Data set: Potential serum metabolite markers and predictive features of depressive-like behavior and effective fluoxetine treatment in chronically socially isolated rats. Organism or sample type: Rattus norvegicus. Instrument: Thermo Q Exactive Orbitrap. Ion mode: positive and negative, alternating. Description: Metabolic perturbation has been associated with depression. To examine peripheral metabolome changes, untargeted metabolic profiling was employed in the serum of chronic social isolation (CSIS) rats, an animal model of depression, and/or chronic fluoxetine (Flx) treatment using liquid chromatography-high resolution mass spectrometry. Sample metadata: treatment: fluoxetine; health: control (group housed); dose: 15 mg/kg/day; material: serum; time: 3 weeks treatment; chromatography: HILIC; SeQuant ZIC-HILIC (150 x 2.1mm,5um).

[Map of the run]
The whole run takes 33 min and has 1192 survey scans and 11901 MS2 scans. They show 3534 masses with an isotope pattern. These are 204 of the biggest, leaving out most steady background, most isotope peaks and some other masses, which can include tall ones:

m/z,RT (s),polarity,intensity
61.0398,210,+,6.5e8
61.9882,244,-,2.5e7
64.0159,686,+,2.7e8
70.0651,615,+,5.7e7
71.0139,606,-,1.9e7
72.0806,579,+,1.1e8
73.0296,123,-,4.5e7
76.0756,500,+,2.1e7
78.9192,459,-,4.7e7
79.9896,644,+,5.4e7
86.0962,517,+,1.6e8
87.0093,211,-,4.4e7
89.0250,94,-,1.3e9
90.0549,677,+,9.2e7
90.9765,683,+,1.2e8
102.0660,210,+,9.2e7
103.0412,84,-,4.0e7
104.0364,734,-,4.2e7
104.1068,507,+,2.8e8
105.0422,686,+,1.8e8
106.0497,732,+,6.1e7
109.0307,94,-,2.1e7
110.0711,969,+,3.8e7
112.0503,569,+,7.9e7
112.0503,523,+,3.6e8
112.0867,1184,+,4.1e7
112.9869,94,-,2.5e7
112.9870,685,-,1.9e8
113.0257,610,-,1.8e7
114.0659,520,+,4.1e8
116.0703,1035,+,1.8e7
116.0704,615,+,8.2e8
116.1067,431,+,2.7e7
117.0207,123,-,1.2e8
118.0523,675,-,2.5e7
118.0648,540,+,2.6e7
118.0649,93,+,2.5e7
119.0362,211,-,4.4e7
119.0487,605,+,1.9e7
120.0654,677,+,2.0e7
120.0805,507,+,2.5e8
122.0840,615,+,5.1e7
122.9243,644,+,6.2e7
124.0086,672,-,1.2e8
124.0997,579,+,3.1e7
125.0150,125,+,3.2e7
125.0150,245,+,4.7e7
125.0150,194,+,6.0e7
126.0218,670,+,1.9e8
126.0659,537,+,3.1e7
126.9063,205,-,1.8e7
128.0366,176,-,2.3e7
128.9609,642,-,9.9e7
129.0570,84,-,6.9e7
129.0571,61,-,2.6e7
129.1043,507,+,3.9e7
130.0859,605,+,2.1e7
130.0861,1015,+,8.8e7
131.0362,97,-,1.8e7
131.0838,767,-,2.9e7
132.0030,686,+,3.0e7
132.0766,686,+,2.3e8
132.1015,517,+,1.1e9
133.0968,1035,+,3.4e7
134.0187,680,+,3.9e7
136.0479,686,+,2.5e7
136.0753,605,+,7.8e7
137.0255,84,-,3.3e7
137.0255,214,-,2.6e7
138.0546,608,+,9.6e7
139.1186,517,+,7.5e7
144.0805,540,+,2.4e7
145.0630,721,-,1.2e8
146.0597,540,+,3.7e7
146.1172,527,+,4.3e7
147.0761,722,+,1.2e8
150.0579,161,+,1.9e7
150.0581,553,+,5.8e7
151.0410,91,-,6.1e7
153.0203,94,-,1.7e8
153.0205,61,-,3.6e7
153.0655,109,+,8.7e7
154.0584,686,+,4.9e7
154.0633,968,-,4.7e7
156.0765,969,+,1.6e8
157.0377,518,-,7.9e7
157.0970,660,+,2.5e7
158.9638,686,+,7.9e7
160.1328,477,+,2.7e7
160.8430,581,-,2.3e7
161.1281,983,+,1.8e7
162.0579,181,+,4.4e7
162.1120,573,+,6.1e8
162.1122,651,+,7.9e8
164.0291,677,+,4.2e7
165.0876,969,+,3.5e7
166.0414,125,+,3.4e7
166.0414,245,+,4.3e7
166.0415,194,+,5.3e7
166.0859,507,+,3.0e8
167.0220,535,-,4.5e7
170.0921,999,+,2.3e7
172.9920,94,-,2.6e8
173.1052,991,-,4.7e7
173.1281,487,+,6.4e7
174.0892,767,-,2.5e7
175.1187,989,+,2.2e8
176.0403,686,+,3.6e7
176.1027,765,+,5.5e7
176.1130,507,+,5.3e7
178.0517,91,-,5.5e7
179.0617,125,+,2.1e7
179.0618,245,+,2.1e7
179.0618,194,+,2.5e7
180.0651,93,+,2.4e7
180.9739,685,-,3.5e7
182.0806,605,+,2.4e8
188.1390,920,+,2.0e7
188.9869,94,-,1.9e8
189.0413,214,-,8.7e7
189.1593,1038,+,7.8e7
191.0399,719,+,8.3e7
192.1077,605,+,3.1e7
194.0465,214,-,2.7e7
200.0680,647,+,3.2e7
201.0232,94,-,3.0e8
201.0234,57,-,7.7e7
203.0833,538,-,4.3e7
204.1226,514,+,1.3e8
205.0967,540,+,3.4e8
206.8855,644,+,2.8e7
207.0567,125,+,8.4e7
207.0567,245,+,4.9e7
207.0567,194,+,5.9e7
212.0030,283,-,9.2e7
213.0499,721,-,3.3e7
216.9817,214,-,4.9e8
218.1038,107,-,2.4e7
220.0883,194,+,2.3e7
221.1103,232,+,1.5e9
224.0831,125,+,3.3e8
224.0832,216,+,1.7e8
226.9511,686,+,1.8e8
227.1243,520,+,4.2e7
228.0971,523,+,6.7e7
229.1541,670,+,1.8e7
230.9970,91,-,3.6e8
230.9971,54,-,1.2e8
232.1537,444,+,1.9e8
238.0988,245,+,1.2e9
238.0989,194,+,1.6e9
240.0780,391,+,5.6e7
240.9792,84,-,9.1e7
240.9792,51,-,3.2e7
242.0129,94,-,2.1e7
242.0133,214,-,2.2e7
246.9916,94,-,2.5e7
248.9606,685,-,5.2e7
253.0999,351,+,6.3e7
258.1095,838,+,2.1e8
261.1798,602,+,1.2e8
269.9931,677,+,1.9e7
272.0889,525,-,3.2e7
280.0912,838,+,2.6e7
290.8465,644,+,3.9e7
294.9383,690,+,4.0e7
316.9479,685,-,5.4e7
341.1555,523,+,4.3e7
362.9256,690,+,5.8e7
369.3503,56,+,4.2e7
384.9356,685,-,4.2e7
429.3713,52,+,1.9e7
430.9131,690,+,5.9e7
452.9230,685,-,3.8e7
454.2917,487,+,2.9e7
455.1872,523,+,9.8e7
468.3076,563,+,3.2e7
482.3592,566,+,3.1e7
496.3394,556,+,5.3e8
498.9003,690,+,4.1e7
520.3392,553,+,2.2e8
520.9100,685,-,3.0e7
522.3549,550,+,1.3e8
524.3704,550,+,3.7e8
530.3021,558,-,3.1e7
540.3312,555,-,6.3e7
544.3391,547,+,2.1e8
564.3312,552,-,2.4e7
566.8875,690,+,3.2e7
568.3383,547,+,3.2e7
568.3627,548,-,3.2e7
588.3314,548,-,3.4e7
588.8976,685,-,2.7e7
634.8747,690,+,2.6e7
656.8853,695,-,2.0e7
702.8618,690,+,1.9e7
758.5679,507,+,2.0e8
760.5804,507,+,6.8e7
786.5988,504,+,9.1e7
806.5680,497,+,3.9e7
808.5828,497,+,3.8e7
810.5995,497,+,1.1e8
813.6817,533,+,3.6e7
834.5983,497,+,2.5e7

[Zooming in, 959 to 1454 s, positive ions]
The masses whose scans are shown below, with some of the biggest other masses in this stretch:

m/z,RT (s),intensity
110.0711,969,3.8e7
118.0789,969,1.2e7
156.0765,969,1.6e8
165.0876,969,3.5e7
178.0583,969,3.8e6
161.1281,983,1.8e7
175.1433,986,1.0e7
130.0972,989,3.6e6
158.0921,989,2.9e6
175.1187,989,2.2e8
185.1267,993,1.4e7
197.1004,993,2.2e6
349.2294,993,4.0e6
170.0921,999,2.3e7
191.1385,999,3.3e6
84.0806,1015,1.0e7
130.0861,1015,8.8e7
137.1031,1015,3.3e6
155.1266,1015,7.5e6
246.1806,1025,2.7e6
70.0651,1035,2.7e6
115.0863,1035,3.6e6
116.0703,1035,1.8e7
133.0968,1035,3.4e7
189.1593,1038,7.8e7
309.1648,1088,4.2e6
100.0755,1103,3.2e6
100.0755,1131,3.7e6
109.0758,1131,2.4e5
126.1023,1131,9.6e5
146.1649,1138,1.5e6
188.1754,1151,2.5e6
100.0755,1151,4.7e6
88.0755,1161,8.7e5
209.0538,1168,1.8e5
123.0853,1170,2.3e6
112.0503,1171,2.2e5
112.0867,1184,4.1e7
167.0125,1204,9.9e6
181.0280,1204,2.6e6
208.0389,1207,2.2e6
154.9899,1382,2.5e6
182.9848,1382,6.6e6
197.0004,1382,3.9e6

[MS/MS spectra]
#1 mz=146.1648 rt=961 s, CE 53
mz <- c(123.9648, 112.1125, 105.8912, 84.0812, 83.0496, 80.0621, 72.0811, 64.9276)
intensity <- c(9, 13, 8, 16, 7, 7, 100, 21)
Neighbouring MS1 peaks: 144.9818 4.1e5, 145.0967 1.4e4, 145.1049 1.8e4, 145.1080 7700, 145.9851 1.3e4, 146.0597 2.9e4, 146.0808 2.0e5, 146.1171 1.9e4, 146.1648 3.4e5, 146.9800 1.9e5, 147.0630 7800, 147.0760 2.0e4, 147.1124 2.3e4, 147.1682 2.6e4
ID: Likely spermidine, NCCCCNCCCN or a close isomer (C7H19N3, [M+H]+). Likely class: Organonitrogen compounds.
Annotated peaks: 72.0811 = C4H10N+
Chance of each structure for C7H19N3 [M+H]+: spermidine, NCCCCNCCCN 44% | not listed 56%

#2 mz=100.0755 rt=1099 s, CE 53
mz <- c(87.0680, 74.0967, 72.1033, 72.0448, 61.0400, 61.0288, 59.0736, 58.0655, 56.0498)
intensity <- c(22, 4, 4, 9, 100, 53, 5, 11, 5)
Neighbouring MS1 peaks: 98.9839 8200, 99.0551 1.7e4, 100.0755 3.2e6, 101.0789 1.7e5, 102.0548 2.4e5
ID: Ion formula C5H10NO+; adduct and structure open. Much of the strong signal is not assigned to this ion.

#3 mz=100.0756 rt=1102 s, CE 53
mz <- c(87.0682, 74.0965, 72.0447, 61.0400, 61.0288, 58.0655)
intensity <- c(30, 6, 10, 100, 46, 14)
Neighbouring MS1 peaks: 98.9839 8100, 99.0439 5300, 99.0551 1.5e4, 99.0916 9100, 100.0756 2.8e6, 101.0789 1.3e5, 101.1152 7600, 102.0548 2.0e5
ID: Ion formula C5H10NO+; adduct and structure open. Much of the strong signal is not assigned to this ion.

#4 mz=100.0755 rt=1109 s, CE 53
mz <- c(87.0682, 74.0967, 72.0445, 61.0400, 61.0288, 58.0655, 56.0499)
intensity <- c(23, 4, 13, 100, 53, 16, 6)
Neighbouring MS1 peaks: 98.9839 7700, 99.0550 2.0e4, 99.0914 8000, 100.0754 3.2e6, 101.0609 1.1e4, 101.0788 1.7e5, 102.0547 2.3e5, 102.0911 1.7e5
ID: Ion formula C5H10NO+; adduct and structure open. Much of the strong signal is not assigned to this ion.

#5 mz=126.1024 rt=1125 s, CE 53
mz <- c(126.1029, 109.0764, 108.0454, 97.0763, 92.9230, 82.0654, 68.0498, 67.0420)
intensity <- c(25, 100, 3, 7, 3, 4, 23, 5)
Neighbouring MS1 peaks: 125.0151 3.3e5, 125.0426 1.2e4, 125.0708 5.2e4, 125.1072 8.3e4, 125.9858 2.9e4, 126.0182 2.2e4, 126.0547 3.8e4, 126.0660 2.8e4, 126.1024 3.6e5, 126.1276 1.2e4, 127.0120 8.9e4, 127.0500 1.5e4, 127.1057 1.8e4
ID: Likely formula C6H11N3 ([M+H]+, ion C6H12N3+). Likely class: Organonitrogen compounds.
Annotated peaks: 68.0498 = C4H6N+ | 97.0763 = C5H9N2+ | 109.0764 = C6H9N2+ | 126.1029 = C6H12N3+ (precursor)

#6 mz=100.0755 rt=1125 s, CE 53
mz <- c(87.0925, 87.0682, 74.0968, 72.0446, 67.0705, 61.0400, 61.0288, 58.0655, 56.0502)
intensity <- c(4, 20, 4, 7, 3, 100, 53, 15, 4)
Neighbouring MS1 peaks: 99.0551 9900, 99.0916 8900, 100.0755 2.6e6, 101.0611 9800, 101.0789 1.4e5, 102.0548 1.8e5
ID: Ion formula C5H10NO+; adduct and structure open. Much of the strong signal is not assigned to this ion.

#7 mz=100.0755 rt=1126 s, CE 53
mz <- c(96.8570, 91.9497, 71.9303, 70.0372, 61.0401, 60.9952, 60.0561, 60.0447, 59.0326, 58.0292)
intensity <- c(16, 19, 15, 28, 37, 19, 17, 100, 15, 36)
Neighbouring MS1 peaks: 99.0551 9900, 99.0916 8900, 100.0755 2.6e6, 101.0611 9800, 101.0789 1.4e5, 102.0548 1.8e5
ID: Ion formula C5H10NO+; adduct and structure open.

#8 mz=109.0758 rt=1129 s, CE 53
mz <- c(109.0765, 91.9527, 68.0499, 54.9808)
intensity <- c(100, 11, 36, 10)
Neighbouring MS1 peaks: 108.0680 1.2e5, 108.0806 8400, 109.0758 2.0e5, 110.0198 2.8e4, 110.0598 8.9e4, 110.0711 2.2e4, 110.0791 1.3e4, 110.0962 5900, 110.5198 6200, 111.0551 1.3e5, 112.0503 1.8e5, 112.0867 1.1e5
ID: Comes out with scan 5, and together they fit one molecule, C6H11N3, as [M+H]+ there and [M+H-NH3]+ here. That would make the ion C6H9N2+.
Annotated peaks: 68.0499 = C4H6N+ | 109.0765 = C6H9N2+ (precursor)

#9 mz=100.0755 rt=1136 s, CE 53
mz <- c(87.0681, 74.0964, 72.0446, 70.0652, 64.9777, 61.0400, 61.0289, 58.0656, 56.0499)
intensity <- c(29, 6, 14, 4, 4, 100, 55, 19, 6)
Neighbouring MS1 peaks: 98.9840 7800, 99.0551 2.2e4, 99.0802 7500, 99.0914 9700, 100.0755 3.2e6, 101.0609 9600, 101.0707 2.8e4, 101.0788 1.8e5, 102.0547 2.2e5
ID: Ion formula C5H10NO+; adduct and structure open. Much of the strong signal is not assigned to this ion.

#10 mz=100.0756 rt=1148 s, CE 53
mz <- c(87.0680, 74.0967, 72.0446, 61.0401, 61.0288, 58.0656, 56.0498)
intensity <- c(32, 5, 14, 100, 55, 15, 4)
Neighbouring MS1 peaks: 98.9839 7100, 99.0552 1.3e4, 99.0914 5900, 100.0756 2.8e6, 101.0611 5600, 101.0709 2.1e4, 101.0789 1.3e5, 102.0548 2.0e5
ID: Ion formula C5H10NO+; adduct and structure open. May be an in-source fragment. Much of the strong signal is not assigned to this ion.

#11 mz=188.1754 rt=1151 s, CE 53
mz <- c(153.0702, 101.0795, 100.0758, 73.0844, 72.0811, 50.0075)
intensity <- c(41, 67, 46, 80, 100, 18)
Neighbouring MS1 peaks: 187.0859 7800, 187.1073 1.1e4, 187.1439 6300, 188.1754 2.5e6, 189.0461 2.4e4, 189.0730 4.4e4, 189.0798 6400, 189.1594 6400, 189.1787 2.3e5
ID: Likely formula C9H21N3O ([M+H]+, ion C9H22N3O+). Much of the strong signal is not assigned to this ion.

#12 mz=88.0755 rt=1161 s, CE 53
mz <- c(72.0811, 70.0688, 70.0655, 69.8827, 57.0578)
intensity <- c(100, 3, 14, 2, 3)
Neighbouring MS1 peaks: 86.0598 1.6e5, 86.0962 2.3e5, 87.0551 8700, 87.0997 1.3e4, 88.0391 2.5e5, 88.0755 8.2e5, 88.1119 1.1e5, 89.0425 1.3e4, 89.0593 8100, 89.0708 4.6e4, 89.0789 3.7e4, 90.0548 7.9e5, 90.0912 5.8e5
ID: Likely formula C4H9NO ([M+H]+, ion C4H10NO+).

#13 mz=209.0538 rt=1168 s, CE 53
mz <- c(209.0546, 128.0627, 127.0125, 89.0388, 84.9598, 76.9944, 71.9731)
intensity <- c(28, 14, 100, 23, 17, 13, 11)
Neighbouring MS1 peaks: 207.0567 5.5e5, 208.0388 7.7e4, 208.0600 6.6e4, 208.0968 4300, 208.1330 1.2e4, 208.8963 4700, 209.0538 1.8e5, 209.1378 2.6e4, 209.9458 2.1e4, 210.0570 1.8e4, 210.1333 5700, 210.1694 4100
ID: Ion formula C12H12ClO+; adduct and structure open. What was isolated is the M+2 isotope of that ion.

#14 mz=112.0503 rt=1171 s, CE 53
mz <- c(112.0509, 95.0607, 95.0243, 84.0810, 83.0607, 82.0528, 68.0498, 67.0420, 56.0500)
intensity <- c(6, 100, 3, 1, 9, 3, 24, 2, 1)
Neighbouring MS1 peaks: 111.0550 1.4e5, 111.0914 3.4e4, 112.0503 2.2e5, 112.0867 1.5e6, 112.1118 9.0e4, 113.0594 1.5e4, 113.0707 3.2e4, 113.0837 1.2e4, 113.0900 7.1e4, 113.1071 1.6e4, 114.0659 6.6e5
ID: Ion formula C4H6N3O+; adduct and structure open. Much of the strong signal is not assigned to this ion. The spectrum may be mixed.

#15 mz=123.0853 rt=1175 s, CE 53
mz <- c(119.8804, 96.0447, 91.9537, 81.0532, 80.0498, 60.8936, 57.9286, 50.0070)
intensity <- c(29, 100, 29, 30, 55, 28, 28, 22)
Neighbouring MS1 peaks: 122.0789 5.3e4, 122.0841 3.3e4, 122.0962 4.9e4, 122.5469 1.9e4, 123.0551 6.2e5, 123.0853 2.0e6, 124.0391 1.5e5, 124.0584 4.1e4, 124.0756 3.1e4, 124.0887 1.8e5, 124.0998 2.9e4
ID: No formula scored well. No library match.

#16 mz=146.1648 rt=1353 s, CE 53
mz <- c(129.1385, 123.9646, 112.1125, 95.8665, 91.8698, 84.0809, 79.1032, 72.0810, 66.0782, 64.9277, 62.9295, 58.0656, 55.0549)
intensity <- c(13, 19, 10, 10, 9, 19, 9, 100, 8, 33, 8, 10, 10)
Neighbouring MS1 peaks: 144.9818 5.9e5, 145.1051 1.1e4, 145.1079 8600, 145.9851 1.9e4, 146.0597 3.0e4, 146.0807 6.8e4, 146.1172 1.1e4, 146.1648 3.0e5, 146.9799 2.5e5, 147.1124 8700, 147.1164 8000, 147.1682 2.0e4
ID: Likely spermidine, NCCCCNCCCN (C7H19N3, [M+H]+). Likely class: Organonitrogen compounds.
Annotated peaks: 55.0549 = C4H7+ | 58.0656 = C3H8N+ | 72.0810 = C4H10N+ | 129.1385 = C7H17N2+
Chance of each structure for C7H19N3 [M+H]+: spermidine, NCCCCNCCCN 79% | not listed 21%

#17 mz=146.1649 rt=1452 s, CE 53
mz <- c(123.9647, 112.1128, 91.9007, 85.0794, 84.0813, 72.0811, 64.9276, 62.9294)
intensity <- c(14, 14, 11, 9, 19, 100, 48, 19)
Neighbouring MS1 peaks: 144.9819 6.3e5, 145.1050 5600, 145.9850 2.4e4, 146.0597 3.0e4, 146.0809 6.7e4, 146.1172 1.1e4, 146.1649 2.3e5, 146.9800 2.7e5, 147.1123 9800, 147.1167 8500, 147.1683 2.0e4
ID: C7H19N3, seen as [M+H]+. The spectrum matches spermidine, NCCCCNCCCN (MSI level 2). Class: Organonitrogen compounds.
Annotated peaks: 72.0811 = C4H10N+

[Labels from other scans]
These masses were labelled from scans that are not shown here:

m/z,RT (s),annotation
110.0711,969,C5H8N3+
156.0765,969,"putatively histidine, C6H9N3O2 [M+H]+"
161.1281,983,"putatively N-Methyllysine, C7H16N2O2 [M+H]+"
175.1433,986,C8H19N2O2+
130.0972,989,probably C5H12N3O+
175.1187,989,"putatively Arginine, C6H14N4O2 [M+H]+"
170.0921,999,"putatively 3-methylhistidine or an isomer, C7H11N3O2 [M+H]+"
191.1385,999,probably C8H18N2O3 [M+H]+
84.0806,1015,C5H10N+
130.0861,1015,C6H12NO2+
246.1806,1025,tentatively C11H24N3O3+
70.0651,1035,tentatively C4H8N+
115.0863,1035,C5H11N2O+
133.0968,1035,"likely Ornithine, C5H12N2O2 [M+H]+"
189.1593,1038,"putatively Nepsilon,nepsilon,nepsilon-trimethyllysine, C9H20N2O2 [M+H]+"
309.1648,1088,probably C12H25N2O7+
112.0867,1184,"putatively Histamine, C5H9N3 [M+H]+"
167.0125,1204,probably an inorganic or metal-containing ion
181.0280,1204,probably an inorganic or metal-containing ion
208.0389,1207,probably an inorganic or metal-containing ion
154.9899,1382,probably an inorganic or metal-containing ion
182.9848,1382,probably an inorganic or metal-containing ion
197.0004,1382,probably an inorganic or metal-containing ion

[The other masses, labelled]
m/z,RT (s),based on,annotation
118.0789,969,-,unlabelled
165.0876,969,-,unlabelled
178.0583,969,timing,probably [M+Na]+ of the molecule that gives 156.0765 (putatively histidine)
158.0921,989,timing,probably [M+H-NH3]+ of the molecule that gives 175.1187 (putatively Arginine)
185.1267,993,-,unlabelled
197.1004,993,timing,probably [M+Na]+ of the molecule that gives 175.1187 (putatively Arginine)
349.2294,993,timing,probably [2M+H]+ of the molecule that gives 175.1187 (putatively Arginine)
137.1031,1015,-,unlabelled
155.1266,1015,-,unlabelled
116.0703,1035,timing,probably [M+H-NH3]+ of the molecule that gives 133.0968 (likely Ornithine)
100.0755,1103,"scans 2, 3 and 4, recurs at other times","probably C5H10NO+ (the spectrum may be mixed) (perhaps background, or a peak's tail)"
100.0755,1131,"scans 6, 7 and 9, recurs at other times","probably C5H10NO+ (the spectrum may be mixed) (perhaps background, or a peak's tail)"
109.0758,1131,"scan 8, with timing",probably [M+H-NH3]+ of the molecule that gives 126.1023 (C6H11N3)
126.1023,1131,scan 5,probably C6H11N3 [M+H]+
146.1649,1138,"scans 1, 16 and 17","likely spermidine or an isomer, C7H19N3 [M+H]+"
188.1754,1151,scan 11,probably C9H21N3O [M+H]+ (the spectrum may be mixed)
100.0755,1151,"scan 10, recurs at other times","probably C5H10NO+ (the spectrum may be mixed) (perhaps background, or a peak's tail)"
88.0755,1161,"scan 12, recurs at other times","probably C4H9NO [M+H]+ (perhaps background, or a peak's tail)"
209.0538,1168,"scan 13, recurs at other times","perhaps an isotope peak of C12H12ClO+ (perhaps background, or a peak's tail)"
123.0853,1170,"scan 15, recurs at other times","unlabelled (perhaps background, or a peak's tail)"
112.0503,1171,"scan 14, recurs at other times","probably C4H6N3O+ (the spectrum may be mixed) (perhaps background, or a peak's tail)"

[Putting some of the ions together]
- At 969 s, 2 masses probably come from one molecule, putatively histidine (C6H9N3O2): 156.0765 [M+H]+ and 178.0583 [M+Na]+.
- At 989 s, 4 masses probably come from one molecule, putatively Arginine (C6H14N4O2): 175.1187 [M+H]+, 197.1004 [M+Na]+, 349.2294 [2M+H]+ and 158.0921 [M+H-NH3]+.
- At 1035 s, 2 masses probably come from one molecule, likely Ornithine (C5H12N2O2): 133.0968 [M+H]+ and 116.0703 [M+H-NH3]+.
- At 1131 s, 2 masses probably come from one molecule, C6H11N3: 126.1023 [M+H]+ and 109.0758 [M+H-NH3]+.